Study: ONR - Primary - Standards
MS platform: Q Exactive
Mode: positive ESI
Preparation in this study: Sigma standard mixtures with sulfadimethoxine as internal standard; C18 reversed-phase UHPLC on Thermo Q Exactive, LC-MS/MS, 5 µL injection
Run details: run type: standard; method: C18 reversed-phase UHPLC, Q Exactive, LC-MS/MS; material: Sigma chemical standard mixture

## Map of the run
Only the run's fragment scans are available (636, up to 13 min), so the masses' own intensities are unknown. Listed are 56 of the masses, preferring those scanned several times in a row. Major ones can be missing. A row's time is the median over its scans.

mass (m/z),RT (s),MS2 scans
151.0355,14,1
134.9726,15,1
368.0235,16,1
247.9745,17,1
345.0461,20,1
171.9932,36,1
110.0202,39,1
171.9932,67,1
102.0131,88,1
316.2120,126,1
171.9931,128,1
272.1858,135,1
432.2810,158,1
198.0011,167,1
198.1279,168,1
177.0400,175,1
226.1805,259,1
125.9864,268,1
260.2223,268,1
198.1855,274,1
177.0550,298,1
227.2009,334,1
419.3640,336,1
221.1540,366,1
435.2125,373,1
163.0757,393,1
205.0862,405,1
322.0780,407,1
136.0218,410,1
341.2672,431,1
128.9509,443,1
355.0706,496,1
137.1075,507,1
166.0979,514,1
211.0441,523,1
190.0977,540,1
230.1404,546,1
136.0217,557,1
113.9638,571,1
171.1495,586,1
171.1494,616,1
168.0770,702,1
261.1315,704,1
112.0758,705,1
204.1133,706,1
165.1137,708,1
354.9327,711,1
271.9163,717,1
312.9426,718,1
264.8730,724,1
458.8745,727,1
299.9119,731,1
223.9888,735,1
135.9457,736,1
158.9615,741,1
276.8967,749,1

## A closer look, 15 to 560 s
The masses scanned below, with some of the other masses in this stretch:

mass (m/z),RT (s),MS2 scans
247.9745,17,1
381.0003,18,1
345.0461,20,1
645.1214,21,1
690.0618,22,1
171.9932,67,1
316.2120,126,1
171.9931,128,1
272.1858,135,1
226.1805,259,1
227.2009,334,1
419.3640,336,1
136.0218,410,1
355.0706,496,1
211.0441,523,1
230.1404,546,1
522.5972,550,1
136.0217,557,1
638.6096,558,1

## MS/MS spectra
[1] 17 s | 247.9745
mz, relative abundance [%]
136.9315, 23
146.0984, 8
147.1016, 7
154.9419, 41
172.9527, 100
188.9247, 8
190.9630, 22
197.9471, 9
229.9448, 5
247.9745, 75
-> Likely inorganic or metal-containing ion. Confidence 0.65.

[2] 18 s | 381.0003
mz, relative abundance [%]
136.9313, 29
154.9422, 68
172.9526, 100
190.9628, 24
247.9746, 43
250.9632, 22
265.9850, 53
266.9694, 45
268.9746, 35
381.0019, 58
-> Likely inorganic or metal-containing ion. Confidence 0.80.

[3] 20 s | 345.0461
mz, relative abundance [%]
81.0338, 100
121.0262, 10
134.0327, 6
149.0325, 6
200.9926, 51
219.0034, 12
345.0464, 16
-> Neutral formula C10H15N2O8P ([M+Na]+); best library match Thymidine 5'-monophosphate, SMILES Cc1cn(C2CC(O)C(COP(=O)(O)O)O2)c(=O)[nH]c1=O. Regioisomers cannot be ruled out by MS2.
Peaks: 345.0464 C10H15N2NaO8P+ (precursor) | 200.9926 C5H7NaO5P+ | 149.0325 C5H6N2NaO2+ | 121.0262 C5H6NaO2+ | 81.0338 C5H5O+

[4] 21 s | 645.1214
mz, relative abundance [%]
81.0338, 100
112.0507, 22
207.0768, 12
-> Comes out with scan 3, and the two masses fit one molecule, C10H15N2O8P, as [M+Na]+ there and [2M+H]+ here. The ion is then C20H31N4O16P2+.
Peaks: 112.0507 C4H6N3O+ | 81.0338 C5H5O+
Chance of each structure for C20H30N4O16P2 [M+H]+: thymidine 5'-monophosphate dimer, CC12C(=O)NC(=O)N(C3CC(O)C(COP(=O)(O)O)O3)C1C1N(C3CC(O)C(COP(=O)(O)O)O3)C(=O)NC(=O)C12C (0.28) | something else (0.72)

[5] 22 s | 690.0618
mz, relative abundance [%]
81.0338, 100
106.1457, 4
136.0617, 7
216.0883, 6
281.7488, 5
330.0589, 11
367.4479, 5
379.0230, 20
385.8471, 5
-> Not annotated.

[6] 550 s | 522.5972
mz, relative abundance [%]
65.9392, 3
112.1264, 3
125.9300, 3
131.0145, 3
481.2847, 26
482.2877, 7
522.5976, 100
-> Ion formula probably C36H76N+.

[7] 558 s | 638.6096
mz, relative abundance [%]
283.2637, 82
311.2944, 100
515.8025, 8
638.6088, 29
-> Ion formula probably C40H80NO4+. Confidence 0.85.
Peaks: 638.6088 C40H80NO4+ (precursor) | 311.2944 C20H39O2+ | 283.2637 C18H35O2+

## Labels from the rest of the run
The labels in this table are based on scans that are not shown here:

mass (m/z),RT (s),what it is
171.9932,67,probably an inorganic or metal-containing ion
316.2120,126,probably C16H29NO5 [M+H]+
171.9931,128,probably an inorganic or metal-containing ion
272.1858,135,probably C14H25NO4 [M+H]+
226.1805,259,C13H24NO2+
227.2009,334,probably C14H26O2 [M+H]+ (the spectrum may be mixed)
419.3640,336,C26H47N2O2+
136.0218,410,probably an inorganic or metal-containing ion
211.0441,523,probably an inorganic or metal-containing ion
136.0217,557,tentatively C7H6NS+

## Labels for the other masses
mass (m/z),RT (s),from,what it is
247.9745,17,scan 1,probably an inorganic or metal-containing ion
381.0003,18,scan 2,probably an inorganic or metal-containing ion
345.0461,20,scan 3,"putatively Thymidine 5'-monophosphate, C10H15N2O8P [M+Na]+"
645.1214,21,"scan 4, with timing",probably [2M+H]+ of the molecule that gives 345.0461 (putatively Thymidine 5'-monophosphate)
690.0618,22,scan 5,no label
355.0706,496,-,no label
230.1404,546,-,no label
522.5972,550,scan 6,tentatively C36H76N+
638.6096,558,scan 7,tentatively C40H80NO4+

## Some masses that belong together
- At 20 s, 2 masses probably come from one molecule, putatively Thymidine 5'-monophosphate (C10H15N2O8P): 345.0461 [M+Na]+ and 645.1214 [2M+H]+.